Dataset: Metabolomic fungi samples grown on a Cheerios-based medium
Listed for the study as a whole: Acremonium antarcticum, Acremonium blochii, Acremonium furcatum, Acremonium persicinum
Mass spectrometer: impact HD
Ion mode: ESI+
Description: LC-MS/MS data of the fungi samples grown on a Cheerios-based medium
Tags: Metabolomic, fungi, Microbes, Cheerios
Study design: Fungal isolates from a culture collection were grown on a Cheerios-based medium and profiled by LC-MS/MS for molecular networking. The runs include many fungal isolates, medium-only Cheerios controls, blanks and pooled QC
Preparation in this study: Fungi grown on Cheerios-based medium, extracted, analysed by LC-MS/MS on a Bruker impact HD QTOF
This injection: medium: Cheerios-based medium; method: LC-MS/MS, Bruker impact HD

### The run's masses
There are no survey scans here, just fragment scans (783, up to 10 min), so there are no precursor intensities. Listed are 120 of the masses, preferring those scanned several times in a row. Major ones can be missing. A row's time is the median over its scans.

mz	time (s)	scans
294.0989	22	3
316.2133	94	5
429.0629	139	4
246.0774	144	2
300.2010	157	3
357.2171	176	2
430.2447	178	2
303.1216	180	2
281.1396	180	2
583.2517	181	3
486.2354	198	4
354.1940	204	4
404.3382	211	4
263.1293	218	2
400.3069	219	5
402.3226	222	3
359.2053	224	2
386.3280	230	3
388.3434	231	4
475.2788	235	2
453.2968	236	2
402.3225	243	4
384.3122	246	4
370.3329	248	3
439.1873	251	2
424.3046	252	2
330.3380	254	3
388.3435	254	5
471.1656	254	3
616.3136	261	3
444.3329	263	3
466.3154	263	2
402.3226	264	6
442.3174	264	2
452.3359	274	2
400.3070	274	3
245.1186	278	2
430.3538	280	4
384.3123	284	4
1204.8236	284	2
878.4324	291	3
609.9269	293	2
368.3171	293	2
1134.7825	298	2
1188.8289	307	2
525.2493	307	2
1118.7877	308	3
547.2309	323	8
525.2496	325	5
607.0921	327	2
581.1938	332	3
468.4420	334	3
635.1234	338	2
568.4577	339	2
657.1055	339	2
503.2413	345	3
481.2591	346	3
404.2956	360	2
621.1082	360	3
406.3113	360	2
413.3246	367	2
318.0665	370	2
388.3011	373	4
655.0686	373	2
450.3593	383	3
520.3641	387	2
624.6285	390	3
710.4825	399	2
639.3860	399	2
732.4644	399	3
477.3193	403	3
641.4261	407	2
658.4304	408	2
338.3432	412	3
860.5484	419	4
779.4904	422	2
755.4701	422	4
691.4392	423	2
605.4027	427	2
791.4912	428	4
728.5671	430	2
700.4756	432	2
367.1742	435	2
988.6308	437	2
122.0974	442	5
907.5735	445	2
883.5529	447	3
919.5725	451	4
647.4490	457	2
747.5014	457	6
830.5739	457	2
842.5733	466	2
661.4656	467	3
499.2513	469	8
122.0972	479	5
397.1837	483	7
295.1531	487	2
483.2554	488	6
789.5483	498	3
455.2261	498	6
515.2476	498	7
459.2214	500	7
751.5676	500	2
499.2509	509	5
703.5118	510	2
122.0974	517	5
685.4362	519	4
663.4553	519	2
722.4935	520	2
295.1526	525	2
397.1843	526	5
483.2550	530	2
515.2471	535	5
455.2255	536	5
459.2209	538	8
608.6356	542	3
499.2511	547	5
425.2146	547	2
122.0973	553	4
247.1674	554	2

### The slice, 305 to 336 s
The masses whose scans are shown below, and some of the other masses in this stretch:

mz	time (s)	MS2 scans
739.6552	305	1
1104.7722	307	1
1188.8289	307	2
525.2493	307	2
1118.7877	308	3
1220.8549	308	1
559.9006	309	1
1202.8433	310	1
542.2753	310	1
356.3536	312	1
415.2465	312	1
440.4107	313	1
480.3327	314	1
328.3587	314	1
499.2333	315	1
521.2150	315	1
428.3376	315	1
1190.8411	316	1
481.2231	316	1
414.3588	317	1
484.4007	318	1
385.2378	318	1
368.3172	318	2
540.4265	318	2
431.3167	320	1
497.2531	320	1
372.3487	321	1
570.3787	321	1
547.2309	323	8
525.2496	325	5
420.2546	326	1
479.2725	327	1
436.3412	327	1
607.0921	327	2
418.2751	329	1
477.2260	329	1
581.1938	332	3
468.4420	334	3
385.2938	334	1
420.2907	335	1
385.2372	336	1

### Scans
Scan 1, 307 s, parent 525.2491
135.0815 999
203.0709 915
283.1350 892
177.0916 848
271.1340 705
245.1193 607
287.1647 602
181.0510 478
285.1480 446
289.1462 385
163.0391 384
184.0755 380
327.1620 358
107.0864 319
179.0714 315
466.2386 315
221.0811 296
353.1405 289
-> Low-mass fragments fit 135.0815 C9H11O+, 107.0864 C8H11+.

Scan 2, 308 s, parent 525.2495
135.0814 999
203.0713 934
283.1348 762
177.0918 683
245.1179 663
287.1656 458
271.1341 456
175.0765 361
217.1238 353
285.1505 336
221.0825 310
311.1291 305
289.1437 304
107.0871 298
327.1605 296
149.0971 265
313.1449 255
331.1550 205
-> Tentative composition C30H37O8+.
Fragment ions: 331.1550: C19H23O5+ (loss of C11H14O3); 327.1605: C20H23O4+ (loss of C10H14O4); 313.1449: C19H21O4+; 311.1291: C19H19O4+; 287.1656: C18H23O3+; 285.1505: C18H21O3+; 283.1348: C18H19O3+; 271.1341: C17H19O3+; 245.1179: C15H17O3+; 221.0825: C12H13O4+; 217.1238: C14H17O2+; 203.0713: C12H11O3+; 177.0918: C11H13O2+; 175.0765: C11H11O2+; 149.0971: C10H13O+; 135.0814: C9H11O+; 107.0871: C8H11+

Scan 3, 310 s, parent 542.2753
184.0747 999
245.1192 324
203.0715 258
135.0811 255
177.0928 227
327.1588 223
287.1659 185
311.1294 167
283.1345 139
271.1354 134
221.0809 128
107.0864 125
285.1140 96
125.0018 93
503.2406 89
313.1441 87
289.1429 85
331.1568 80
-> Candidate ion formulas, none certain: C28H41NNaO8+, score 0.20. Low-mass fragments fit 107.0864 C8H11+.

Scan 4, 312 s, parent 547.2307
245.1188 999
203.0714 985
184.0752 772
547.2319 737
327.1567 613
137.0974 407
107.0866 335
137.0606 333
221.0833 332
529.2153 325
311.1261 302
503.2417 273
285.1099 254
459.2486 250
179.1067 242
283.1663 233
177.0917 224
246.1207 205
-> Precursor loses CO2 to 503.2417. Low-mass fragments fit 137.0974 C9H13O+, 107.0866 C8H11+.

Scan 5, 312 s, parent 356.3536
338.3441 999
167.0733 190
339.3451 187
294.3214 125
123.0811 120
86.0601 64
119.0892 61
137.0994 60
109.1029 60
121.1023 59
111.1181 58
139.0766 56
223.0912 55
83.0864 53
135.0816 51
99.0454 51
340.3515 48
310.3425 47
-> Likely formula C22H45NO2 ([M+H]+, ion C22H46NO2+).
Fragment ions: 338.3441: C22H44NO+ (loss of H2O); 123.0811: C8H11O+; 121.1023: C9H13+; 111.1181: C8H15+; 109.1029: C8H13+; 99.0454: C5H7O2+; 86.0601: C4H8NO+; 83.0864: C6H11+

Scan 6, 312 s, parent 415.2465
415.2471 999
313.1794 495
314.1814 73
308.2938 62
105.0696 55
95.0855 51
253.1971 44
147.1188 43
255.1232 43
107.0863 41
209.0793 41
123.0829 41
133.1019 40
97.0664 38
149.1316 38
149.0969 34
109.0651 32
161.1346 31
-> Tentative composition C23H36NaO5+.
Fragment ions: 415.2471: C23H36NaO5+ precursor; 313.1794: C18H26NaO3+ (loss of C5H10O2); 255.1232: C11H20NaO5+ (loss of C12H16); 253.1971: C19H25+; 209.0793: C9H14NaO4+; 161.1346: C12H17+; 149.0969: C10H13O+; 147.1188: C11H15+; 133.1019: C10H13+; 109.0651: C7H9O+; 107.0863: C8H11+; 97.0664: C6H9O+; 95.0855: C7H11+

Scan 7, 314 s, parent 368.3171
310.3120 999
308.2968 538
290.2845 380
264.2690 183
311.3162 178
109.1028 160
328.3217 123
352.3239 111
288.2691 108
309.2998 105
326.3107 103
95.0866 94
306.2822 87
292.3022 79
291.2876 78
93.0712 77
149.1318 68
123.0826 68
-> Composition C22H42NO3+; not identified further.
Fragment ions: 310.3120: C20H40NO+ (loss of C2H2O2); 308.2968: C20H38NO+ (loss of C2H4O2); 306.2822: C20H36NO+ (loss of C2H6O2); 292.3022: C20H38N+ (loss of C2H4O3); 109.1028: C8H13+; 95.0866: C7H11+; 93.0712: C7H9+
Ranked candidates for C22H41NO3 [M+H]+: 3-O-acetylspectaline, CC(=O)CCCCCCCCCCCCC1CCC(OC(C)=O)C(C)N1 21%; something else 79%

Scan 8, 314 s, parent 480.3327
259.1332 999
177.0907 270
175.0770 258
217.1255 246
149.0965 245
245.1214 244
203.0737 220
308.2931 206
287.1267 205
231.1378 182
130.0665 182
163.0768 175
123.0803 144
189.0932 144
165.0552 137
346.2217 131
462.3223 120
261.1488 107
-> Precursor loses H2O to 462.3223. Low-mass fragments fit 130.0665 C9H8N+.

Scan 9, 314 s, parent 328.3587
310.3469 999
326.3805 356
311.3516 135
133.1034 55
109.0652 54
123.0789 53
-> Composition C21H46NO+; not identified further.

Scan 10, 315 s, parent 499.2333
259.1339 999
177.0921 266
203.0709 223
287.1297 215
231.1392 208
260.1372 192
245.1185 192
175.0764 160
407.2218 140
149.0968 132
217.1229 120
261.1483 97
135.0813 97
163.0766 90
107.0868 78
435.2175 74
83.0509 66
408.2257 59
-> Likely formula C28H34O8 ([M+H]+, ion C28H35O8+).
Fragment ions: 287.1297: C17H19O4+; 259.1339: C16H19O3+; 245.1185: C15H17O3+; 231.1392: C15H19O2+; 217.1229: C14H17O2+; 203.0709: C12H11O3+; 177.0921: C11H13O2+; 175.0764: C11H11O2+; 163.0766: C10H11O2+; 149.0968: C10H13O+; 135.0813: C9H11O+; 107.0868: C8H11+

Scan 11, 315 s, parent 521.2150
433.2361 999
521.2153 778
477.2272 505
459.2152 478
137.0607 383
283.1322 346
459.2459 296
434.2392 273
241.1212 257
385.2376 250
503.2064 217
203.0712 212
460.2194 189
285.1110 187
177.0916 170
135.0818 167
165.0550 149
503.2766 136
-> Comes out with scan 10, and the two masses fit one molecule, C28H34O8, as [M+H]+ there and [M+Na]+ here. From this scan alone: Precursor loses H2O to 503.2064, CO2 to 477.2272. Low-mass fragments fit 135.0818 C9H11O+.

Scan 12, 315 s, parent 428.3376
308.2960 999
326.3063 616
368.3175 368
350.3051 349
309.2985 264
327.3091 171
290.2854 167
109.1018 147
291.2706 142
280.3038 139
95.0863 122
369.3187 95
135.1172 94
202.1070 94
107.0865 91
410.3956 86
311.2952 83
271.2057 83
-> Precursor loses C2H4O2 to 368.3175. Low-mass fragments fit 135.1172 C10H15+, 109.1018 C8H13+, 107.0865 C8H11+, 95.0863 C7H11+.

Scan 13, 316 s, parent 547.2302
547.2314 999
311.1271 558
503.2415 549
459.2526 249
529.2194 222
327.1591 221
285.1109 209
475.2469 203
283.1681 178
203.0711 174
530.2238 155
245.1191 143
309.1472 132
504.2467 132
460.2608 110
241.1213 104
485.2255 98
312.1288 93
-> Tentative composition C30H36NaO8+. Another ion of the same compound would help confirm this.
Fragment ions: 547.2314: C30H36NaO8+ precursor; 475.2469: C28H36NaO5+ (loss of C2O3); 459.2526: C28H36NaO4+ (loss of C2O4); 327.1591: C18H24NaO4+; 311.1271: C17H20NaO4+; 309.1472: C18H22NaO3+; 285.1109: C15H18NaO4+; 283.1681: C17H24NaO2+; 245.1191: C15H17O3+; 241.1213: C14H18NaO2+; 203.0711: C12H11O3+

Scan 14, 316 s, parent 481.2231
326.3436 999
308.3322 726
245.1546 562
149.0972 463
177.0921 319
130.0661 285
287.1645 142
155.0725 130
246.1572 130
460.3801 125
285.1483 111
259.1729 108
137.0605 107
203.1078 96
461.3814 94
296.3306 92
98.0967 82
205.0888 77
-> Low-mass fragments fit 149.0972 C10H13O+, 130.0661 C9H8N+, 98.0967 C6H12N+.

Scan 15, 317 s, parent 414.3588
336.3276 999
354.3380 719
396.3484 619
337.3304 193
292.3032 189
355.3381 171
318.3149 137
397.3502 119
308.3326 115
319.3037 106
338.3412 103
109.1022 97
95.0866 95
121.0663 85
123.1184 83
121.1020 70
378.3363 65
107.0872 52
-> Composition C24H48NO4+; not identified further.
Fragment ions: 396.3484: C24H46NO3+ (loss of H2O); 354.3380: C22H44NO2+ (loss of C2H4O2); 336.3276: C22H42NO+ (loss of C2H6O3); 308.3326: C21H42N+ (loss of C3H6O4); 292.3032: C20H38N+ (loss of C4H10O4); 123.1184: C9H15+; 121.1020: C9H13+; 121.0663: C8H9O+; 109.1022: C8H13+; 107.0872: C8H11+; 95.0866: C7H11+

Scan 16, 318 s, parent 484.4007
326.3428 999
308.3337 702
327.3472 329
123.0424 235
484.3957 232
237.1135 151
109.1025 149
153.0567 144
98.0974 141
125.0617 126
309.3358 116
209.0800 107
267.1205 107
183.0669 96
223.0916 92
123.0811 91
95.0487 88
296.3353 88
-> Low-mass fragments fit 109.1025 C8H13+, 98.0974 C6H12N+.

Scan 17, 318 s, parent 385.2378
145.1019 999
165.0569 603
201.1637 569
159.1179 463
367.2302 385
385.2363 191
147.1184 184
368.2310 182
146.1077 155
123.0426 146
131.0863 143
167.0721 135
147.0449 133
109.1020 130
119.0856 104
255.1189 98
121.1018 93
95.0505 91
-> Tentative composition C24H33O4+.
Fragment ions: 385.2363: C24H33O4+ precursor; 367.2302: C24H31O3+ (loss of H2O); 167.0721: C9H11O3+; 159.1179: C12H15+; 147.1184: C11H15+; 147.0449: C9H7O2+; 145.1019: C11H13+; 131.0863: C10H11+; 121.1018: C9H13+; 119.0856: C9H11+; 109.1020: C8H13+; 95.0505: C6H7O+

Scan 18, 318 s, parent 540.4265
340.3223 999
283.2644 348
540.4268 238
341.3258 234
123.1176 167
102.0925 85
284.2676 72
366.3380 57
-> Likely formula C31H57NO6 ([M+H]+, ion C31H58NO6+). Likely class: Fatty Acyls.
Fragment ions: 540.4268: C31H58NO6+ precursor; 366.3380: C23H44NO2+ (loss of C8H14O4); 340.3223: C21H42NO2+; 283.2644: C18H35O2+; 123.1176: C9H15+; 102.0925: C5H12NO+
Ranked candidates for C31H57NO6 [M+H]+: CCCCCCCCCCCCCCCC(=O)OCCN1C(C)(C)CC(OC(=O)CCC(=O)O)CC1(C)C (in silico) 23%; something else 77%

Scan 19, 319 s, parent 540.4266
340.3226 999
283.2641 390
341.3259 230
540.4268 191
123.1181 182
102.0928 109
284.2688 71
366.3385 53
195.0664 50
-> Likely formula C31H57NO6 ([M+H]+, ion C31H58NO6+). Likely class: Fatty Acyls.
Fragment ions: 540.4268: C31H58NO6+ precursor; 366.3385: C23H44NO2+ (loss of C8H14O4); 340.3226: C21H42NO2+; 283.2641: C18H35O2+; 195.0664: C10H11O4+; 123.1181: C9H15+; 102.0928: C5H12NO+
Ranked candidates for C31H57NO6 [M+H]+: CCCCCCCCCCCCCCCC(=O)OCCN1C(C)(C)CC(OC(=O)CCC(=O)O)CC1(C)C (in silico) 23%; something else 77%

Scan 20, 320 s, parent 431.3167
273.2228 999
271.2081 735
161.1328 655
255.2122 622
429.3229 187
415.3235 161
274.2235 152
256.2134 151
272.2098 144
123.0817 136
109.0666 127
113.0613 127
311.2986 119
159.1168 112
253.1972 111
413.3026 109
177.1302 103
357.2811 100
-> Likely formula C27H42O4 ([M+H]+, ion C27H43O4+). Likely class: Steroids and steroid derivatives.
Fragment ions: 357.2811: C24H37O2+ (loss of C3H6O2); 273.2228: C19H29O+ (loss of C8H14O3); 271.2081: C19H27O+ (loss of C8H16O3); 255.2122: C19H27+ (loss of C8H16O4); 253.1972: C19H25+ (loss of C8H18O4); 161.1328: C12H17+; 123.0817: C8H11O+; 113.0613: C6H9O2+; 109.0666: C7H9O+

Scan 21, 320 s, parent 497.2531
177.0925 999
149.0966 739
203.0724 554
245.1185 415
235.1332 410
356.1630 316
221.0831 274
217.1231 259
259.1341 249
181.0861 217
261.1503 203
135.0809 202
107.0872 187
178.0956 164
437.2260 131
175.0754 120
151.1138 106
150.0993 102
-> Tentative composition C29H37O7+.
Fragment ions: 356.1630: C21H24O5+•; 261.1503: C16H21O3+; 259.1341: C16H19O3+; 245.1185: C15H17O3+; 221.0831: C12H13O4+; 217.1231: C14H17O2+; 203.0724: C12H11O3+; 177.0925: C11H13O2+; 151.1138: C10H15O+; 149.0966: C10H13O+; 135.0809: C9H11O+; 107.0872: C8H11+

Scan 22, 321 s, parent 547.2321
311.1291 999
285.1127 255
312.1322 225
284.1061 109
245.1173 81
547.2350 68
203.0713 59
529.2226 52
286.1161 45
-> Tentative composition C30H36NaO8+.
Fragment ions: 547.2350: C30H36NaO8+ precursor; 529.2226: C30H34NaO7+ (loss of H2O); 285.1127: C15H18NaO4+; 284.1061: C17H16O4+•; 245.1173: C13H18NaO3+; 203.0713: C12H11O3+

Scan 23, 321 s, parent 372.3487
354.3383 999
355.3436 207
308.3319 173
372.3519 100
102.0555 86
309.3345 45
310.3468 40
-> Likely formula C22H45NO3 ([M+H]+, ion C22H46NO3+).
Fragment ions: 372.3519: C22H46NO3+ precursor; 354.3383: C22H44NO2+ (loss of H2O); 308.3319: C21H42N+ (loss of CH2O2 + H2O); 102.0555: C4H8NO2+

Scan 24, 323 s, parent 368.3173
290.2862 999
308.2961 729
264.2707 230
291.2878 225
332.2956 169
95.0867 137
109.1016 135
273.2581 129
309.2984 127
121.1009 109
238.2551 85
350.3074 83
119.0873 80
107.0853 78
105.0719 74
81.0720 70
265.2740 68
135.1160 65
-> Likely formula C22H41NO3 ([M+H]+, ion C22H42NO3+).
Fragment ions: 350.3074: C22H40NO2+ (loss of H2O); 332.2956: C22H38NO+ (loss of 2 H2O); 308.2961: C20H38NO+ (loss of C2H4O2); 290.2862: C20H36N+ (loss of C2H6O3); 264.2707: C18H34N+ (loss of C4H8O3); 238.2551: C16H32N+ (loss of C6H10O3); 119.0873: C9H11+; 109.1016: C8H13+; 95.0867: C7H11+

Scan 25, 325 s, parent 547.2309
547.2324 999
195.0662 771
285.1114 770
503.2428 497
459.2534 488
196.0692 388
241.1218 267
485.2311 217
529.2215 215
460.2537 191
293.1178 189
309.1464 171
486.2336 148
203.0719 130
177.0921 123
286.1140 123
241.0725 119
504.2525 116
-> Tentative composition C30H36NaO8+. Another ion of the same compound would help confirm this.
Fragment ions: 547.2324: C30H36NaO8+ precursor; 529.2215: C30H34NaO7+ (loss of H2O); 503.2428: C29H36NaO6+ (loss of CO2); 485.2311: C29H34NaO5+ (loss of CH2O3); 459.2534: C28H36NaO4+ (loss of C2O4); 293.1178: C17H18NaO3+; 285.1114: C15H18NaO4+; 241.1218: C14H18NaO2+; 241.0725: C11H13O6+; 203.0719: C12H11O3+; 195.0662: C10H11O4+; 177.0921: C11H13O2+

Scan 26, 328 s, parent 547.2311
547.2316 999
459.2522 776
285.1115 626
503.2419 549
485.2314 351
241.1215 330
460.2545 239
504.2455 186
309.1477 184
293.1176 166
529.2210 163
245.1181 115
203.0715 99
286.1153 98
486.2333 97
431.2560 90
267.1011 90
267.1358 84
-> Tentative composition C30H36NaO8+. Another ion of the same compound would help confirm this.
Fragment ions: 547.2316: C30H36NaO8+ precursor; 529.2210: C30H34NaO7+ (loss of H2O); 503.2419: C29H36NaO6+ (loss of CO2); 485.2314: C29H34NaO5+ (loss of CH2O3); 459.2522: C28H36NaO4+ (loss of C2O4); 309.1477: C18H22NaO3+; 293.1176: C17H18NaO3+; 285.1115: C15H18NaO4+; 267.1011: C15H16NaO3+; 245.1181: C15H17O3+; 241.1215: C14H18NaO2+; 203.0715: C12H11O3+

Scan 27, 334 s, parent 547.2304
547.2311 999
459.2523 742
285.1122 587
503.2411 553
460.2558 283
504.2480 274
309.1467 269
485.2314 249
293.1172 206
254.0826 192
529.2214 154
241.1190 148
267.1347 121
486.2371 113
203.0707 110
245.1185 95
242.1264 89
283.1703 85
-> Tentative composition C30H36NaO8+. Another ion of the same compound would help confirm this.
Fragment ions: 547.2311: C30H36NaO8+ precursor; 529.2214: C30H34NaO7+ (loss of H2O); 485.2314: C29H34NaO5+ (loss of CH2O3); 459.2523: C28H36NaO4+ (loss of C2O4); 293.1172: C17H18NaO3+; 285.1122: C15H18NaO4+; 245.1185: C15H17O3+; 203.0707: C12H11O3+

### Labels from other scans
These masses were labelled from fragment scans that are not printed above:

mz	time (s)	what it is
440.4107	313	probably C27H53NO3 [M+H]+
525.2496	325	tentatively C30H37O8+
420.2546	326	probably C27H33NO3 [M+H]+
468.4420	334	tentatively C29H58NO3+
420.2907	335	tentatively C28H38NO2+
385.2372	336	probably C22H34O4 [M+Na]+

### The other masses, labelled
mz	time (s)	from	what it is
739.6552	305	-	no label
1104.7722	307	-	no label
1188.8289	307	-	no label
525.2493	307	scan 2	tentatively C30H37O8+
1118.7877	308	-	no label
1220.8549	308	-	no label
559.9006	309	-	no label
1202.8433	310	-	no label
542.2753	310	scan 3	no label
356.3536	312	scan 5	probably C22H45NO2 [M+H]+
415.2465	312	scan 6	tentatively C23H36NaO5+
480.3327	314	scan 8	no label
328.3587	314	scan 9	probably C21H46NO+
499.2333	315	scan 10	probably C28H34O8 [M+H]+
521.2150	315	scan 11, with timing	probably [M+Na]+ of the molecule that gives 499.2333 (C28H34O8)
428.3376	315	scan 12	no label
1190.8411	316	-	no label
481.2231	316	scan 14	no label
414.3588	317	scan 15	C24H48NO4+
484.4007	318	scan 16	no label
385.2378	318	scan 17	tentatively C24H33O4+
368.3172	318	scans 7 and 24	probably C22H41NO3 [M+H]+
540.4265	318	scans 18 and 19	probably C31H57NO6 [M+H]+
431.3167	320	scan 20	probably C27H42O4 [M+H]+
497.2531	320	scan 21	tentatively C29H37O7+
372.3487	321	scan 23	probably C22H45NO3 [M+H]+
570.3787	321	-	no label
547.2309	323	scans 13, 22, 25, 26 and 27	tentatively C30H36NaO8+
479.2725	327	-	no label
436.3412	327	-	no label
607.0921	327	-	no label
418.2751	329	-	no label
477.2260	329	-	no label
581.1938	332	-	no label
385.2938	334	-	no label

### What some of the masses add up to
- At 315 s, 2 masses probably come from one molecule, C28H34O8: 499.2333 [M+H]+ and 521.2150 [M+Na]+.